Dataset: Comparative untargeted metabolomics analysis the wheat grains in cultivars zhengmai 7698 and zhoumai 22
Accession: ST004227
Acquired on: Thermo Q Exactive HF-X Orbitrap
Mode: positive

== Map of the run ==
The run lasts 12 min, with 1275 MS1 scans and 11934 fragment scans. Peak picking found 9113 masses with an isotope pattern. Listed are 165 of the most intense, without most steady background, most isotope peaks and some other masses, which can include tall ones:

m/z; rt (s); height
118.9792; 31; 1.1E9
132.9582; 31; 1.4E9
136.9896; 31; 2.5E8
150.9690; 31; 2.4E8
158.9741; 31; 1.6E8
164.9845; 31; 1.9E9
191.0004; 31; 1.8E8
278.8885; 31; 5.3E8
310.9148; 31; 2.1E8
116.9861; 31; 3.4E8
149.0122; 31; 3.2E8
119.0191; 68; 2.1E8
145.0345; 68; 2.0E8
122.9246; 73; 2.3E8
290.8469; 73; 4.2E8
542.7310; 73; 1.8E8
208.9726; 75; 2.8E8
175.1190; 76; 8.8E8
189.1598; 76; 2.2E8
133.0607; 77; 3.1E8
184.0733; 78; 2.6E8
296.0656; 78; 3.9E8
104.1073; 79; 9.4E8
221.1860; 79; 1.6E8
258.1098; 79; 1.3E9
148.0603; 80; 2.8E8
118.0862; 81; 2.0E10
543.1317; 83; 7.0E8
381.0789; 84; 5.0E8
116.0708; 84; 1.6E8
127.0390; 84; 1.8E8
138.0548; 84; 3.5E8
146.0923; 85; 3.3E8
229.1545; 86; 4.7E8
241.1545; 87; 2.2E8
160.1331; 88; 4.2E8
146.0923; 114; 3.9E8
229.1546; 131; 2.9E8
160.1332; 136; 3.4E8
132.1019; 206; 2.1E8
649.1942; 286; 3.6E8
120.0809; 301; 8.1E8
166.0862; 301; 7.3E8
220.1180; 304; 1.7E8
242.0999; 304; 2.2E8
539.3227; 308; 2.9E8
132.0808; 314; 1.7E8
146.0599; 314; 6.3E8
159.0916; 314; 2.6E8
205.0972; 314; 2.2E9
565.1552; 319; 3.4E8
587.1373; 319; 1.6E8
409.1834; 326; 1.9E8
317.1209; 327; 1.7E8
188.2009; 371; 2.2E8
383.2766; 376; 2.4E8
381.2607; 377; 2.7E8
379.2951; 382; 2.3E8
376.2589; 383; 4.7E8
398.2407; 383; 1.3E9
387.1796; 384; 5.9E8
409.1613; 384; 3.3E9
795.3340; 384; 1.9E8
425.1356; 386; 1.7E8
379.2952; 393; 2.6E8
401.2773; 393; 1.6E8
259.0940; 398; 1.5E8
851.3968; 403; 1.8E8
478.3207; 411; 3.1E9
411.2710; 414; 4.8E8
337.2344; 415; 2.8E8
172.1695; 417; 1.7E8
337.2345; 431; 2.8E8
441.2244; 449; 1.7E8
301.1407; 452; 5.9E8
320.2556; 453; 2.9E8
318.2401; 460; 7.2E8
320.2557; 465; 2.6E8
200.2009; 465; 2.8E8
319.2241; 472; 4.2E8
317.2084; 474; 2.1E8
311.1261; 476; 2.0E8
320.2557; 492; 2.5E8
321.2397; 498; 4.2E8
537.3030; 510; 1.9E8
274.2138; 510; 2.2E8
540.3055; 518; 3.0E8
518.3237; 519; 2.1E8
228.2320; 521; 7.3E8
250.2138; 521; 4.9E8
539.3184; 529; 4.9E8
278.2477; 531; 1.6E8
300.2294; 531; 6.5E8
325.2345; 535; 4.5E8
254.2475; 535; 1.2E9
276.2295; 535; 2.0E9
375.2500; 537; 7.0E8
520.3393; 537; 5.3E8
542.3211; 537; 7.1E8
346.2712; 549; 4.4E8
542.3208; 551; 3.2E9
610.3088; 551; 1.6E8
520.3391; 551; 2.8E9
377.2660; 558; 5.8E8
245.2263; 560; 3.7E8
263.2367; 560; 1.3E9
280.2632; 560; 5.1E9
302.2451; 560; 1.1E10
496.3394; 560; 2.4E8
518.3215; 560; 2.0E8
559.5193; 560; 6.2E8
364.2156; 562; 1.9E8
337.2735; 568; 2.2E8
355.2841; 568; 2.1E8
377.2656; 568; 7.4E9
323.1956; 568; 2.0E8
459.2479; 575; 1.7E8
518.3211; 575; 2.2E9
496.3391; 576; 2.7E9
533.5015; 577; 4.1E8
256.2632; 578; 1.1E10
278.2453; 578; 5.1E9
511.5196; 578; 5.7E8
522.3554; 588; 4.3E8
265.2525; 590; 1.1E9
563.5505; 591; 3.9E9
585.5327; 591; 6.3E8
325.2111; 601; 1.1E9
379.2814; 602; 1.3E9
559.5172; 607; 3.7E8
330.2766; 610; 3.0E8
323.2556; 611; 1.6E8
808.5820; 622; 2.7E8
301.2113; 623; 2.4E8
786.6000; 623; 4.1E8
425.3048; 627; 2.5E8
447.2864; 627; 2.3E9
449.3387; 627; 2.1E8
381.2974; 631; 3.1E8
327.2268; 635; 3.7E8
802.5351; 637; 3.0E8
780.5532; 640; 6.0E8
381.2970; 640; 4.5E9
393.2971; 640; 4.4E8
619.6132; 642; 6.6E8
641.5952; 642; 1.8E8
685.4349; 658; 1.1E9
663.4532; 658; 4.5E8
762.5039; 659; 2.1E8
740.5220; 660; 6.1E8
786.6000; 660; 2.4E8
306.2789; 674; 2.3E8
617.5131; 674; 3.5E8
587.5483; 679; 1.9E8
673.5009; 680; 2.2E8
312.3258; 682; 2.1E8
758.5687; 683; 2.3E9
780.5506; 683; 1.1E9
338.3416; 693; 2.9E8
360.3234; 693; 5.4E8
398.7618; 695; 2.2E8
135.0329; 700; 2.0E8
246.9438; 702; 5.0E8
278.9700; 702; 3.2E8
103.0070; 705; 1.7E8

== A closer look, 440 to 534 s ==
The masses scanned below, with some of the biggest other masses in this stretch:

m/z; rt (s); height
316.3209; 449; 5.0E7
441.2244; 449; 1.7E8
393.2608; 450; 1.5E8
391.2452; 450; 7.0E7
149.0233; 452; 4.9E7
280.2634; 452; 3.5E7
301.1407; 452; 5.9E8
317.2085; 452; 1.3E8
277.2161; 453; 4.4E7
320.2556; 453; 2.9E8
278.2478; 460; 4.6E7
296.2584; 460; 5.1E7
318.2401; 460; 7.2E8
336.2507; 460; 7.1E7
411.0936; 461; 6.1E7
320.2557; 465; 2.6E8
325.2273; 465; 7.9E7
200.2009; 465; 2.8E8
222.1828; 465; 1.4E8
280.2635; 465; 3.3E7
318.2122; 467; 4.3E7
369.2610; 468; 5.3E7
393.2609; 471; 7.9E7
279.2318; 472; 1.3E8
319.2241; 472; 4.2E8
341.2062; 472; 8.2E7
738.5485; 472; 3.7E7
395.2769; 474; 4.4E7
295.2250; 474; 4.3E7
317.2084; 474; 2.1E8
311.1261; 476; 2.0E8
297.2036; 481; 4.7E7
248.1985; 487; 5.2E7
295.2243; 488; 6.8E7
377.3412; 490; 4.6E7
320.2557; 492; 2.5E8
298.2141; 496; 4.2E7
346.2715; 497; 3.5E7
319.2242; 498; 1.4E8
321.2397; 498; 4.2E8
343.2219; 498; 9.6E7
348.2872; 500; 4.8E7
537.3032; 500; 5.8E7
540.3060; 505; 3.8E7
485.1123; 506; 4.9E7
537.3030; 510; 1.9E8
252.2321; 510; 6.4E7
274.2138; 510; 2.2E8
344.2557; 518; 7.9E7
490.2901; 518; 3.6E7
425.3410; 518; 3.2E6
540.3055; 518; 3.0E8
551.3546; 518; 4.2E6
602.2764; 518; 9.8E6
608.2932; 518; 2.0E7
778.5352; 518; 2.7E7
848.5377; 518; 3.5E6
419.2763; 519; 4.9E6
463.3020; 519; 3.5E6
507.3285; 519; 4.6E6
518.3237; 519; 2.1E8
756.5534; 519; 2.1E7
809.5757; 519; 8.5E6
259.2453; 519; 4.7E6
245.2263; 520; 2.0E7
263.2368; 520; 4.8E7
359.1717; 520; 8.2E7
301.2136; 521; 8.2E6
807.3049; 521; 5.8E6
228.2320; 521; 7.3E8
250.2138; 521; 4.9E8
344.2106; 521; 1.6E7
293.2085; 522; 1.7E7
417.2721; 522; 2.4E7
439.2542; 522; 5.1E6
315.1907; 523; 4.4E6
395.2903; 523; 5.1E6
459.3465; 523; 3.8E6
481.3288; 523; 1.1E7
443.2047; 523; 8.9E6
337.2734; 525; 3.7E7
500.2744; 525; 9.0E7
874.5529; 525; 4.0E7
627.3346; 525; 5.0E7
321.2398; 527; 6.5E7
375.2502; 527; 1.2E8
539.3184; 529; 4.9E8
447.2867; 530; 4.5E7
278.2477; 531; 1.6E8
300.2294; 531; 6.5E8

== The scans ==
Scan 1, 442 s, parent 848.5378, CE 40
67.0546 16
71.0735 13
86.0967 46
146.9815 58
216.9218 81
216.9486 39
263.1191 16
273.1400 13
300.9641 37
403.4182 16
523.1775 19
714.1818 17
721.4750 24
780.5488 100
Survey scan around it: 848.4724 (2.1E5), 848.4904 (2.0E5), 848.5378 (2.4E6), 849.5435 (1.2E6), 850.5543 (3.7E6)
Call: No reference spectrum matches. Formula: undetermined. Fragments with one fitting formula: 86.0967 C5H12N+, 67.0546 C5H7+.

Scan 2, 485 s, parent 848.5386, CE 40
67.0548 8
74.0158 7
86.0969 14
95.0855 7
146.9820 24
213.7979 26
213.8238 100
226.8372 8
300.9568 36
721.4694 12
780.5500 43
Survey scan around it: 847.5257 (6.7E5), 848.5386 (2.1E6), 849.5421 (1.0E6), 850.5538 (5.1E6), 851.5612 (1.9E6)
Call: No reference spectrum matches. Formula: undetermined. Fragments with one fitting formula: 95.0855 C7H11+, 86.0969 C5H12N+, 67.0548 C5H7+.

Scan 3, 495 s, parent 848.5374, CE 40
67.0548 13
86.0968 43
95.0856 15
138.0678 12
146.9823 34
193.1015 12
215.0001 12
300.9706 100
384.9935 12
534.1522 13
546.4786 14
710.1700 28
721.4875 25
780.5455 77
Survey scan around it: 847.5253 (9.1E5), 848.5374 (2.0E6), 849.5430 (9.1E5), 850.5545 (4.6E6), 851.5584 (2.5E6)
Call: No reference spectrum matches. Formula: undetermined. Fragments with one fitting formula: 95.0856 C7H11+, 86.0968 C5H12N+, 67.0548 C5H7+.

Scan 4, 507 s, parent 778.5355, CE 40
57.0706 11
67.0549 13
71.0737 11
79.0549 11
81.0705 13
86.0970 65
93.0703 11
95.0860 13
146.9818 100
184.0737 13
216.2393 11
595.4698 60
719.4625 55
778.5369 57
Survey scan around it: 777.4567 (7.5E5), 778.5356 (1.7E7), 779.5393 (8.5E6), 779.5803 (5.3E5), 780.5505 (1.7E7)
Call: The ion is C42H78NNaO8P+. (p = 0.97). Class: Glycerophospholipids.
Peak formulas, by exact mass: 57.0706 = C4H9+ | 67.0549 = C5H7+ | 79.0549 = C6H7+ | 81.0705 = C6H9+ | 86.0970 = C5H12N+ | 93.0703 = C7H9+ | 95.0860 = C7H11+ | 146.9818 = C2H5NaO4P+ | 719.4625 = C39H69NaO8P+ | 778.5369 = C42H78NNaO8P+ (precursor)

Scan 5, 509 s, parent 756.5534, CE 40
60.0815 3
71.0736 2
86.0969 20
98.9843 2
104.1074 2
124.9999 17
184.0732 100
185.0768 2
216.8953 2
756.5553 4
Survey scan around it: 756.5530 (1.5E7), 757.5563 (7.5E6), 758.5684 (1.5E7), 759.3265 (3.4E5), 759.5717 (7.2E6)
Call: phosphatidylcholine; PC 34:3; C42H78NO8P; [M+H]+.
Peak formulas, by exact mass: 86.0969 = C5H12N+ | 124.9999 = C2H6O4P+ | 184.0732 = C5H15NO4P+ | 756.5553 = C42H79NO8P+ (precursor)

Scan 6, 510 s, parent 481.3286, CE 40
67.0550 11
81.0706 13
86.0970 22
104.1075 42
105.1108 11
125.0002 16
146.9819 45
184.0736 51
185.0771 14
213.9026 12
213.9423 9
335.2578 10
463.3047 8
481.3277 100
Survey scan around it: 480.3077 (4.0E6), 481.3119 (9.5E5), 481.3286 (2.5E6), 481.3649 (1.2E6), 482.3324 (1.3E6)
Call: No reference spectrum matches. Formula: undetermined. Fragments with one fitting formula: 104.1075 C5H14NO+, 86.0970 C5H12N+, 81.0706 C6H9+, 67.0550 C5H7+. The spectrum may be mixed.

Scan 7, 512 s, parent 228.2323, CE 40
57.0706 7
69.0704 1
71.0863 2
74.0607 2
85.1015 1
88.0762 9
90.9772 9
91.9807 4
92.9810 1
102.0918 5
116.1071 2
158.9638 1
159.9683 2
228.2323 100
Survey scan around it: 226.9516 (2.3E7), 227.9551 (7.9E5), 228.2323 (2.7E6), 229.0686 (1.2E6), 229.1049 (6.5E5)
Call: The ion is C14H30NO+. (p = 1.00). Class: Fatty Acyls.
Peak formulas, by exact mass: 57.0706 = C4H9+ | 69.0704 = C5H9+ | 71.0863 = C5H11+ | 74.0607 = C3H8NO+ | 85.1015 = C6H13+ | 88.0762 = C4H10NO+ | 102.0918 = C5H12NO+ | 116.1071 = C6H14NO+ | 228.2323 = C14H30NO+ (precursor)

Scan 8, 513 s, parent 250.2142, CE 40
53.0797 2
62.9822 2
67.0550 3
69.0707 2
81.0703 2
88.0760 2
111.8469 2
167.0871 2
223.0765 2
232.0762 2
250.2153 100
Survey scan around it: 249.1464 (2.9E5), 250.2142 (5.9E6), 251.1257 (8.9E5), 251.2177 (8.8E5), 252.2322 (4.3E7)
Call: The ion is C14H29NNaO+. Another ion of the same compound would help confirm this.

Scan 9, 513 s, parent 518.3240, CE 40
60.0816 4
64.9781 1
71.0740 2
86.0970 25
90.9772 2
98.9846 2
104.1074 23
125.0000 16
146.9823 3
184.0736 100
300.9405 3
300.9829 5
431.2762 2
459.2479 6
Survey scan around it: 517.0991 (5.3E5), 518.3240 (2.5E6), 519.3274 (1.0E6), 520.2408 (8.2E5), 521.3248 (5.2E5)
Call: Likely formula C26H48NO7P ([M+H]+, ion C26H49NO7P+). (p = 0.88). Class: Glycerophospholipids.
Peak formulas, by exact mass: 60.0816 = C3H10N+ | 86.0970 = C5H12N+ | 104.1074 = C5H14NO+ | 125.0000 = C2H6O4P+ | 184.0736 = C5H15NO4P+

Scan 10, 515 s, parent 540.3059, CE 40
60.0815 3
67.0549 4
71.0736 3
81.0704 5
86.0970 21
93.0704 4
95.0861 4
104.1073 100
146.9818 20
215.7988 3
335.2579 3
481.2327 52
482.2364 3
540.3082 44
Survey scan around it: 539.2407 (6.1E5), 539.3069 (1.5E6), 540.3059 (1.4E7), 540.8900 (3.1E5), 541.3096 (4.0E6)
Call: Appears at about the same time as scan 9, and the two masses fit one molecule, C26H48NO7P, as [M+H]+ there and [M+Na]+ here. That would make the ion C26H48NNaO7P+.
Peak formulas, by exact mass: 81.0704 = C6H9+ | 86.0970 = C5H12N+ | 93.0704 = C7H9+ | 104.1073 = C5H14NO+ | 146.9818 = C2H5NaO4P+ | 481.2327 = C23H39NaO7P+ | 540.3082 = C26H48NNaO7P+ (precursor)

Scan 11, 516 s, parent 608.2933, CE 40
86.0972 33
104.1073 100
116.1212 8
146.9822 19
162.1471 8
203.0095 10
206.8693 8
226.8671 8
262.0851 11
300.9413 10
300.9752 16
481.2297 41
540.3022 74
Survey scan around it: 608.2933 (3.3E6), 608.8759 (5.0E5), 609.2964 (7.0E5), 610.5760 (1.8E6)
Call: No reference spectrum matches. Formula: undetermined. Fragments with one fitting formula: 104.1073 C5H14NO+, 86.0972 C5H12N+.

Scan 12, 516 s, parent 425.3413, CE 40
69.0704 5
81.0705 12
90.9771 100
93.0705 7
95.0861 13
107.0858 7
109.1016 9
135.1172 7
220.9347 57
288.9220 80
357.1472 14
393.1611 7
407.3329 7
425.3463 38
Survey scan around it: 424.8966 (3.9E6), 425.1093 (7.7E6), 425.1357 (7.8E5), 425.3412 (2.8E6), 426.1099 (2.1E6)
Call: Best ion formula, uncertain: C29H45O2+. Another ion of the same compound would help confirm this. The spectrum may be mixed.

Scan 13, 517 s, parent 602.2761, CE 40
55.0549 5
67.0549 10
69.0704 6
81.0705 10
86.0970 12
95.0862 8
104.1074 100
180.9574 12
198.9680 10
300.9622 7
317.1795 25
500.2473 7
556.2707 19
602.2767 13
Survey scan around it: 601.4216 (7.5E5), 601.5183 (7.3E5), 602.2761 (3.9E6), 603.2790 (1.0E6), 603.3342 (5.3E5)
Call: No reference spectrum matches. Formula: undetermined. Neutral losses: CH2O2 to 556.2707. Fragments with one fitting formula: 104.1074 C5H14NO+, 95.0862 C7H11+, 86.0970 C5H12N+, 81.0705 C6H9+, 69.0704 C5H9+, 67.0549 C5H7+, 55.0549 C4H7+.

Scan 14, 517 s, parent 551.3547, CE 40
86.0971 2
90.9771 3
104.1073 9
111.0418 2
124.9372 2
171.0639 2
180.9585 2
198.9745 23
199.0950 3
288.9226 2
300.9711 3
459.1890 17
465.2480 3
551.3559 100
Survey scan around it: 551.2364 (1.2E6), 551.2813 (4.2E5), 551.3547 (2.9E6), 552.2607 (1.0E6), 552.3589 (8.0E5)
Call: Best ion formula, uncertain: C29H52NaO8+.

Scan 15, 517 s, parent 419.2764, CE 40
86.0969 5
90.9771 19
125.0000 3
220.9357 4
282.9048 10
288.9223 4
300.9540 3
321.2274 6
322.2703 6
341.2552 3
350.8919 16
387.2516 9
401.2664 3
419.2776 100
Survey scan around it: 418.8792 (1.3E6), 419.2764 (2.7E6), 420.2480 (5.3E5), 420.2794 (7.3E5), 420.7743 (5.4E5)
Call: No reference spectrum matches. Formula: undetermined. Neutral losses: H2O to 401.2664, CH4O to 387.2516. Fragments with one fitting formula: 86.0969 C5H12N+.

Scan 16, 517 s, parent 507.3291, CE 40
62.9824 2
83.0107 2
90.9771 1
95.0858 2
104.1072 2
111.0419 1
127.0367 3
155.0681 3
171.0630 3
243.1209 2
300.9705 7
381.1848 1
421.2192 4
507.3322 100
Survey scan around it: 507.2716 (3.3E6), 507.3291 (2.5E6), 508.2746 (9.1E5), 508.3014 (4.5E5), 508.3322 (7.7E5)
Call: Likely formula C27H48O7 ([M+Na]+, ion C27H48NaO7+). (p = 0.88) The spectrum may be mixed.
Peak formulas, by exact mass: 83.0107 = C2H4NaO2+ | 95.0858 = C7H11+ | 111.0419 = C4H8NaO2+ | 127.0367 = C4H8NaO3+ | 155.0681 = C6H12NaO3+ | 171.0630 = C6H12NaO4+ | 243.1209 = C10H20NaO5+ | 421.2192 = C21H34NaO7+ | 507.3322 = C27H48NaO7+ (precursor)
Structure candidates for C27H48O7 [M+Na]+, most likely first: CCCCCCC(C)(C)c1ccc(OCCOCCOCCOCCOCCOCCO)cc1 48% | CCC(C)(C)CC(C)(C)c1ccc(OCCOCCOCCOCCOCCOCCO)cc1 (in silico) 3% | none of these 49%

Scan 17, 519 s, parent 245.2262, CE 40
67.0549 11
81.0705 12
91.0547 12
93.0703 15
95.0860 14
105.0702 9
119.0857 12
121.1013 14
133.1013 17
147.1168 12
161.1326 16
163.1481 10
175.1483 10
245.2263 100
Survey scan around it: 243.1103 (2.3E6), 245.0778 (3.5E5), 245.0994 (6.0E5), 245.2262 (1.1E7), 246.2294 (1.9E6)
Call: The ion is C18H29+. (p = 1.00).
Peak formulas, by exact mass: 67.0549 = C5H7+ | 81.0705 = C6H9+ | 91.0547 = C7H7+ | 93.0703 = C7H9+ | 95.0860 = C7H11+ | 105.0702 = C8H9+ | 119.0857 = C9H11+ | 121.1013 = C9H13+ | 133.1013 = C10H13+ | 147.1168 = C11H15+ | 161.1326 = C12H17+ | 163.1481 = C12H19+ | 175.1483 = C13H19+ | 245.2263 = C18H29+ (precursor)

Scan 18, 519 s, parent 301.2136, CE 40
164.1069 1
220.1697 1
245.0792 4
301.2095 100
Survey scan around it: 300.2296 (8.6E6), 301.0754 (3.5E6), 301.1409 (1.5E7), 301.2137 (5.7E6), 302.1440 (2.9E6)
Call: Best ion formula, uncertain: C18H30NaO2+. Another ion of the same compound would help confirm this. The spectrum may be mixed.

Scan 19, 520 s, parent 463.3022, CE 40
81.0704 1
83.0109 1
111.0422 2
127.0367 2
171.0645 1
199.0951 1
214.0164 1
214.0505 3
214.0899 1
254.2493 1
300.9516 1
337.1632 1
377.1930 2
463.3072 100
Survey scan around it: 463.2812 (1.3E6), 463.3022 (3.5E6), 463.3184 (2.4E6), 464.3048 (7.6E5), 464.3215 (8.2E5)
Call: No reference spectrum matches. Formula: undetermined. Fragments with one fitting formula: 81.0704 C6H9+. The spectrum may be mixed.

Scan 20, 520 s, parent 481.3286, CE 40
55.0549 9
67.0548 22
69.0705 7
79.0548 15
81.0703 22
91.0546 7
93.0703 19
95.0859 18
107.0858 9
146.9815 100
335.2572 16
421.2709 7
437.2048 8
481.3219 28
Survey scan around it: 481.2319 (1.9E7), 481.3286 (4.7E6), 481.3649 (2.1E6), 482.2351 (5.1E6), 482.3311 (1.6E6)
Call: The ion is C29H46NaO4+. Another ion of the same compound would help confirm this. (p = 0.97) The spectrum may be mixed.
Peak formulas, by exact mass: 55.0549 = C4H7+ | 67.0548 = C5H7+ | 69.0705 = C5H9+ | 79.0548 = C6H7+ | 81.0703 = C6H9+ | 91.0546 = C7H7+ | 93.0703 = C7H9+ | 95.0859 = C7H11+ | 107.0858 = C8H11+ | 335.2572 = C19H36NaO3+ | 421.2709 = C26H38NaO3+

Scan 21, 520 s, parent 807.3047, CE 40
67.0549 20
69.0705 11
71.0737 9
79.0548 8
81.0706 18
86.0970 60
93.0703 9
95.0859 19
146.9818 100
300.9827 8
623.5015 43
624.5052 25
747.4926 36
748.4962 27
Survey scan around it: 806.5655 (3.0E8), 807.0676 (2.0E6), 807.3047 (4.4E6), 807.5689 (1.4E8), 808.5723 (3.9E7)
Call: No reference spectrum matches. Formula: undetermined. Fragments with one fitting formula: 95.0859 C7H11+, 93.0703 C7H9+, 86.0970 C5H12N+, 81.0706 C6H9+, 79.0548 C6H7+, 69.0705 C5H9+, 67.0549 C5H7+. The spectrum may be mixed.

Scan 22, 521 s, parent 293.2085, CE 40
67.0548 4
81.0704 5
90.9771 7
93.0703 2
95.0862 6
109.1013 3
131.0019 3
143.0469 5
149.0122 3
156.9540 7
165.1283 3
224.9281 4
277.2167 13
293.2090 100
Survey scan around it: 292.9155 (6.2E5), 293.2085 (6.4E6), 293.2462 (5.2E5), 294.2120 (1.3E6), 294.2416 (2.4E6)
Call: Best ion formula, uncertain: C16H30NaO3+. Another ion of the same compound would help confirm this. (p = 0.76).
Peak formulas, by exact mass: 67.0548 = C5H7+ | 81.0704 = C6H9+ | 93.0703 = C7H9+ | 95.0862 = C7H11+ | 109.1013 = C8H13+ | 165.1283 = C11H17O+ | 293.2090 = C16H30NaO3+ (precursor)

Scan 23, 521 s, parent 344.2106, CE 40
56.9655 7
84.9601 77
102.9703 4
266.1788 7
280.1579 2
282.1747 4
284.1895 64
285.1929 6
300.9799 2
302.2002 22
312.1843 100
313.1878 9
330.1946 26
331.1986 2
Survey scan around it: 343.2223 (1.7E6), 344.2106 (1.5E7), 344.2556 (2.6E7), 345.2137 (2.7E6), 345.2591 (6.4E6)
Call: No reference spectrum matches. Formula: undetermined. Neutral losses: CH4O to 312.1843, C2H4O2 to 284.1895. The spectrum may be mixed.

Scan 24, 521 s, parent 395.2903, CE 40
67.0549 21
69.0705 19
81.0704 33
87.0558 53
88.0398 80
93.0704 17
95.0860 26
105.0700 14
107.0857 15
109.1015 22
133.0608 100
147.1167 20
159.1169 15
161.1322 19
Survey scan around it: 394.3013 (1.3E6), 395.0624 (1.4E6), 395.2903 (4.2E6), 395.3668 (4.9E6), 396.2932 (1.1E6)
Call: Tentatively the lipid FA 18:2 amide of asparagine (C22H38N2O4, [M+H]+). (p = 0.67) The spectrum may be mixed.
Peak formulas, by exact mass: 67.0549 = C5H7+ | 69.0705 = C5H9+ | 81.0704 = C6H9+ | 87.0558 = C3H7N2O+ | 88.0398 = C3H6NO2+ | 93.0704 = C7H9+ | 95.0860 = C7H11+ | 105.0700 = C8H9+ | 107.0857 = C8H11+ | 109.1015 = C8H13+ | 133.0608 = C4H9N2O3+ | 147.1167 = C11H15+ | 159.1169 = C12H15+ | 161.1322 = C12H17+

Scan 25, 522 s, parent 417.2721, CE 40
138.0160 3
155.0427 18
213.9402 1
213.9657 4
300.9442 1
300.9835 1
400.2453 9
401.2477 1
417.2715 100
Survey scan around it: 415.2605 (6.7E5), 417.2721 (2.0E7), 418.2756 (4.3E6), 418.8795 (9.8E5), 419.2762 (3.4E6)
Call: Likely the lipid FA 18:2 amide of asparagine (C22H38N2O4, [M+Na]+). (p = 0.74).
Peak formulas, by exact mass: 138.0160 = C4H5NNaO3+ | 155.0427 = C4H8N2NaO3+ | 417.2715 = C22H38N2NaO4+ (precursor)

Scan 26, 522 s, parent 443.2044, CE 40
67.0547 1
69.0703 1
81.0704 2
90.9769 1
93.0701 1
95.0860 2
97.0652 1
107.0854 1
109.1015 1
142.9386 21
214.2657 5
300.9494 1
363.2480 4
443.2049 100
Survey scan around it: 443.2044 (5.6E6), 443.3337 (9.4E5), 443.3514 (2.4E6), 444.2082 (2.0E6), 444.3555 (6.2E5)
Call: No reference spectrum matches. Ranked ion formulas (unconfirmed): C20H36KO8+, score 0.09. Neutral losses: SO3 to 363.2480. Fragments with one fitting formula: 109.1015 C8H13+, 107.0854 C8H11+, 95.0860 C7H11+, 81.0704 C6H9+.

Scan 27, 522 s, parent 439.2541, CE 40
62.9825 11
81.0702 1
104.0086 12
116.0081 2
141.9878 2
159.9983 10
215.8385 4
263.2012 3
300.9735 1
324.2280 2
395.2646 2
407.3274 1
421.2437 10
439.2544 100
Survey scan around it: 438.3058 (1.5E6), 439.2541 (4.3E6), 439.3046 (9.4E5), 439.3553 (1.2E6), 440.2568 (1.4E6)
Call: Elutes with scan 25, and the two masses fit one molecule, C22H38N2O4, as [M+Na]+ there and [M+2Na-H]+ here. Without that clue: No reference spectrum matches. Formula: undetermined. Neutral losses: H2O to 421.2437, CO2 to 395.2646. Fragments with one fitting formula: 81.0702 C6H9+.

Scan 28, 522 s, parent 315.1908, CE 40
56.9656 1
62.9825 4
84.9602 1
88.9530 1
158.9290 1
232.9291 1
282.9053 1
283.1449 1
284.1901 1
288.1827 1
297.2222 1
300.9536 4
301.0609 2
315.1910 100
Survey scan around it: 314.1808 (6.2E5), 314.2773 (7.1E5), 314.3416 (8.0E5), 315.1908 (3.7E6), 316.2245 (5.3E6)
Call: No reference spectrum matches. Formula: undetermined.

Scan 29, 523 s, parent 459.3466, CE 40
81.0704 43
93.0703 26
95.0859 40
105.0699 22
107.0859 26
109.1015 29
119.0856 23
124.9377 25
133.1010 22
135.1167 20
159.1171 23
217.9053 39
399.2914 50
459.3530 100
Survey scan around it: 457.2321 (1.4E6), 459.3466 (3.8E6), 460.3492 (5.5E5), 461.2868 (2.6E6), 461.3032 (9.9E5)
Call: Likely formula C29H46O4 ([M+H]+, ion C29H47O4+). (p = 0.72). Class: Steroids and steroid derivatives.
Peak formulas, by exact mass: 81.0704 = C6H9+ | 93.0703 = C7H9+ | 95.0859 = C7H11+ | 105.0699 = C8H9+ | 107.0859 = C8H11+ | 109.1015 = C8H13+ | 119.0856 = C9H11+ | 133.1010 = C10H13+ | 135.1167 = C10H15+ | 159.1171 = C12H15+ | 399.2914 = C26H39O3+ | 459.3530 = C29H47O4+ (precursor)

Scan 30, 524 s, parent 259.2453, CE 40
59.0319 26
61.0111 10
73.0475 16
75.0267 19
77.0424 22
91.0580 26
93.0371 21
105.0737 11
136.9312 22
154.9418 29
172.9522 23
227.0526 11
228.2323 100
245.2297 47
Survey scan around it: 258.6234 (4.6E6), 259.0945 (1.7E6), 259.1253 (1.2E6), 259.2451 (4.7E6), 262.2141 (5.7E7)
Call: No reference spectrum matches. Formula: undetermined. The spectrum may be mixed.

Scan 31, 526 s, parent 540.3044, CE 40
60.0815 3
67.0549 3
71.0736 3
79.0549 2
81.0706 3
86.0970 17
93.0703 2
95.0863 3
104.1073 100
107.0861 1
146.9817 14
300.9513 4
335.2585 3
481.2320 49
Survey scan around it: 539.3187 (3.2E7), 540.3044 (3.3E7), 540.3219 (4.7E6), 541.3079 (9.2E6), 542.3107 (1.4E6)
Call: This mass peaks at the same time as that of scan 9, and the two masses fit one molecule, C26H48NO7P, as [M+H]+ there and [M+Na]+ here. The ion is then C26H48NNaO7P+.
Peak formulas, by exact mass: 86.0970 = C5H12N+ | 104.1073 = C5H14NO+ | 146.9817 = C2H5NaO4P+ | 481.2320 = C23H39NaO7P+

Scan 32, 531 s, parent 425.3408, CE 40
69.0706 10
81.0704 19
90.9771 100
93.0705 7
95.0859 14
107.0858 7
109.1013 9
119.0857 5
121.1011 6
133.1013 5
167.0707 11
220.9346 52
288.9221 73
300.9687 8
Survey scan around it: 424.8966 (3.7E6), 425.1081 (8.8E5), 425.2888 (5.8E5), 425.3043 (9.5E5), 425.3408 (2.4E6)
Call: Best ion formula, uncertain: C29H45O2+. This spectrum alone may not be enough to confirm it. Some main peaks are unassigned, so the spectrum may be mixed. The spectrum may be mixed.

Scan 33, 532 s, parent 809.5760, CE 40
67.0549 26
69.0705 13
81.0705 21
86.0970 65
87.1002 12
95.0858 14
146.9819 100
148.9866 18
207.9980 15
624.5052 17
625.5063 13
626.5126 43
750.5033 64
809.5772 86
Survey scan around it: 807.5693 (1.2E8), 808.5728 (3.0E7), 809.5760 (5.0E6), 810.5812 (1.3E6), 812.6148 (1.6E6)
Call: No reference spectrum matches. Formula: undetermined. Neutral losses: C3H9N to 750.5033. Fragments with one fitting formula: 95.0858 C7H11+, 86.0970 C5H12N+, 81.0705 C6H9+, 69.0705 C5H9+, 67.0549 C5H7+.

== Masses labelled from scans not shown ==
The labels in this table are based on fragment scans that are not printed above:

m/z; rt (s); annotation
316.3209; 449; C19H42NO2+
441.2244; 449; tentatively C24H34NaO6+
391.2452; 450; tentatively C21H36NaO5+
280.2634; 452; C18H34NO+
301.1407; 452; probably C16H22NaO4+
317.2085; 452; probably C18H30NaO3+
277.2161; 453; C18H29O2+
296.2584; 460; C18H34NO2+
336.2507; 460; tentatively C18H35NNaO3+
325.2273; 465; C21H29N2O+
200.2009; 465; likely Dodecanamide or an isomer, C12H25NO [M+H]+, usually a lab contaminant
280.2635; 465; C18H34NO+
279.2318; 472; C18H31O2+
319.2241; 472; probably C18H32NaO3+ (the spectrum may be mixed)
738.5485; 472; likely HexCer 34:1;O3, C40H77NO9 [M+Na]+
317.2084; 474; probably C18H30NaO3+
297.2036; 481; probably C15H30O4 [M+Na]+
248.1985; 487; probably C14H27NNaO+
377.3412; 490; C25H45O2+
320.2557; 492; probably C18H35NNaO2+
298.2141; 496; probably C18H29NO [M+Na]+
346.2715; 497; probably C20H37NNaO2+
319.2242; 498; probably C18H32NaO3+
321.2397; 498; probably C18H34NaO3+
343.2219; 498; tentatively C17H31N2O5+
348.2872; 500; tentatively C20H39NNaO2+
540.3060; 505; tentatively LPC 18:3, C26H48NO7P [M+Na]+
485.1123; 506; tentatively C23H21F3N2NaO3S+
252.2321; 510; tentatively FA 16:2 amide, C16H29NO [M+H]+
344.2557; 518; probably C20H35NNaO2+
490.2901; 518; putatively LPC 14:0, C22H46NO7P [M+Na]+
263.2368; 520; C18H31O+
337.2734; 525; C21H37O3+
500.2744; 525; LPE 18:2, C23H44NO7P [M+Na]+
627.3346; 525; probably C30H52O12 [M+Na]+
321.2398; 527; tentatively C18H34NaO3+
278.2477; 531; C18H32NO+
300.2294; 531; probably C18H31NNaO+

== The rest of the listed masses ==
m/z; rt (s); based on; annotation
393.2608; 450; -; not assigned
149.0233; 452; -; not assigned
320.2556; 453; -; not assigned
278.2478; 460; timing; probably [M+H-H2O]+ of the molecule that gives 296.2584 (C18H33NO2)
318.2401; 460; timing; probably [M+Na]+ of the molecule that gives 296.2584 (C18H33NO2)
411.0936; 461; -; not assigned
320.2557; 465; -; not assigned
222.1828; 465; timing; probably [M+Na]+ of the molecule that gives 200.2009 (likely Dodecanamide or an isomer), usually a lab contaminant
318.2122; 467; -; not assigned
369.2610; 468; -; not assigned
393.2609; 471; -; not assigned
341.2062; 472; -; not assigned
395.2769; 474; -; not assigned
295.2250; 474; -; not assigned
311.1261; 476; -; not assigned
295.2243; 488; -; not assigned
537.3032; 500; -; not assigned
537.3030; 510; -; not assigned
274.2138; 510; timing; probably [M+Na]+ of the molecule that gives 252.2321 (tentatively FA 16:2 amide)
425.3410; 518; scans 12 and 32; tentatively C29H45O2+ (the spectrum may be mixed)
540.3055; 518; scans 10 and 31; probably C26H48NO7P [M+Na]+
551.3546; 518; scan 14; tentatively C29H52NaO8+
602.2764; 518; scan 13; not assigned
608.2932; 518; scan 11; not assigned
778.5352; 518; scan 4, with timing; probably [M+Na]+ of the molecule that gives 756.5534 (PC 34:3)
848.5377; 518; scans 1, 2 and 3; not assigned
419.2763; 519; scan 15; not assigned
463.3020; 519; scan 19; not assigned
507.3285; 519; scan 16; probably C27H48O7 [M+Na]+ (the spectrum may be mixed)
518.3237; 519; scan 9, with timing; probably [M+H]+ of the molecule that gives 540.3055 (C26H48NO7P)
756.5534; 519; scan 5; PC 34:3, C42H78NO8P [M+H]+
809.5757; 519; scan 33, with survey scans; probably an isotope peak of 806.5651
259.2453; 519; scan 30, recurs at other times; not assigned (perhaps background, or a peak's tail)
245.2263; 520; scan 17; C18H29+
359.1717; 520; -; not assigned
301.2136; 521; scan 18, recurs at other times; tentatively C18H30NaO2+ (the spectrum may be mixed) (perhaps background, or a peak's tail)
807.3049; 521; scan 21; not assigned
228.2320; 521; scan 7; C14H30NO+
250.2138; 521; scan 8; probably C14H29NNaO+
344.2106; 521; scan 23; not assigned
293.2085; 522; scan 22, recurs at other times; tentatively C16H30NaO3+ (perhaps background, or a peak's tail)
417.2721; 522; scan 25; likely FA 18:2 amide of asparagine, C22H38N2O4 [M+Na]+
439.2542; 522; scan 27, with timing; probably [M+2Na-H]+ of the molecule that gives 417.2721 (likely FA 18:2 amide of asparagine)
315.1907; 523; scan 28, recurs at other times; not assigned (perhaps background, or a peak's tail)
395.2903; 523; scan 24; tentatively FA 18:2 amide of asparagine, C22H38N2O4 [M+H]+ (the spectrum may be mixed)
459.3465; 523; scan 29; probably C29H46O4 [M+H]+
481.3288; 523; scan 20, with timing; probably [M+Na]+ of the molecule that gives 459.3465 (C29H46O4)
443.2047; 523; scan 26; not assigned
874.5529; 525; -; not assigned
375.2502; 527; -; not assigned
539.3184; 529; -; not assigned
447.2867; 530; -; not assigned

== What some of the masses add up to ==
- At 460 s, 3 masses probably come from one molecule, C18H33NO2: 296.2584 [M+H]+, 318.2401 [M+Na]+ and 278.2478 [M+H-H2O]+.
- At 465 s, 2 masses probably come from one molecule, likely Dodecanamide or an isomer (C12H25NO), usually a lab contaminant: 200.2009 [M+H]+ and 222.1828 [M+Na]+.
- At 510 s, 2 masses probably come from one molecule, tentatively FA 16:2 amide (C16H29NO): 252.2321 [M+H]+ and 274.2138 [M+Na]+.
- At 518 s, 2 masses probably come from one molecule, C26H48NO7P: 540.3055 [M+Na]+ and 518.3237 [M+H]+.
- At 519 s, 2 masses probably come from one molecule, PC 34:3 (C42H78NO8P): 756.5534 [M+H]+ and 778.5352 [M+Na]+.
- At 522 s, 2 masses probably come from one molecule, likely FA 18:2 amide of asparagine (C22H38N2O4): 417.2721 [M+Na]+ and 439.2542 [M+2Na-H]+.
- At 523 s, 2 masses probably come from one molecule, C29H46O4: 459.3465 [M+H]+ and 481.3288 [M+Na]+.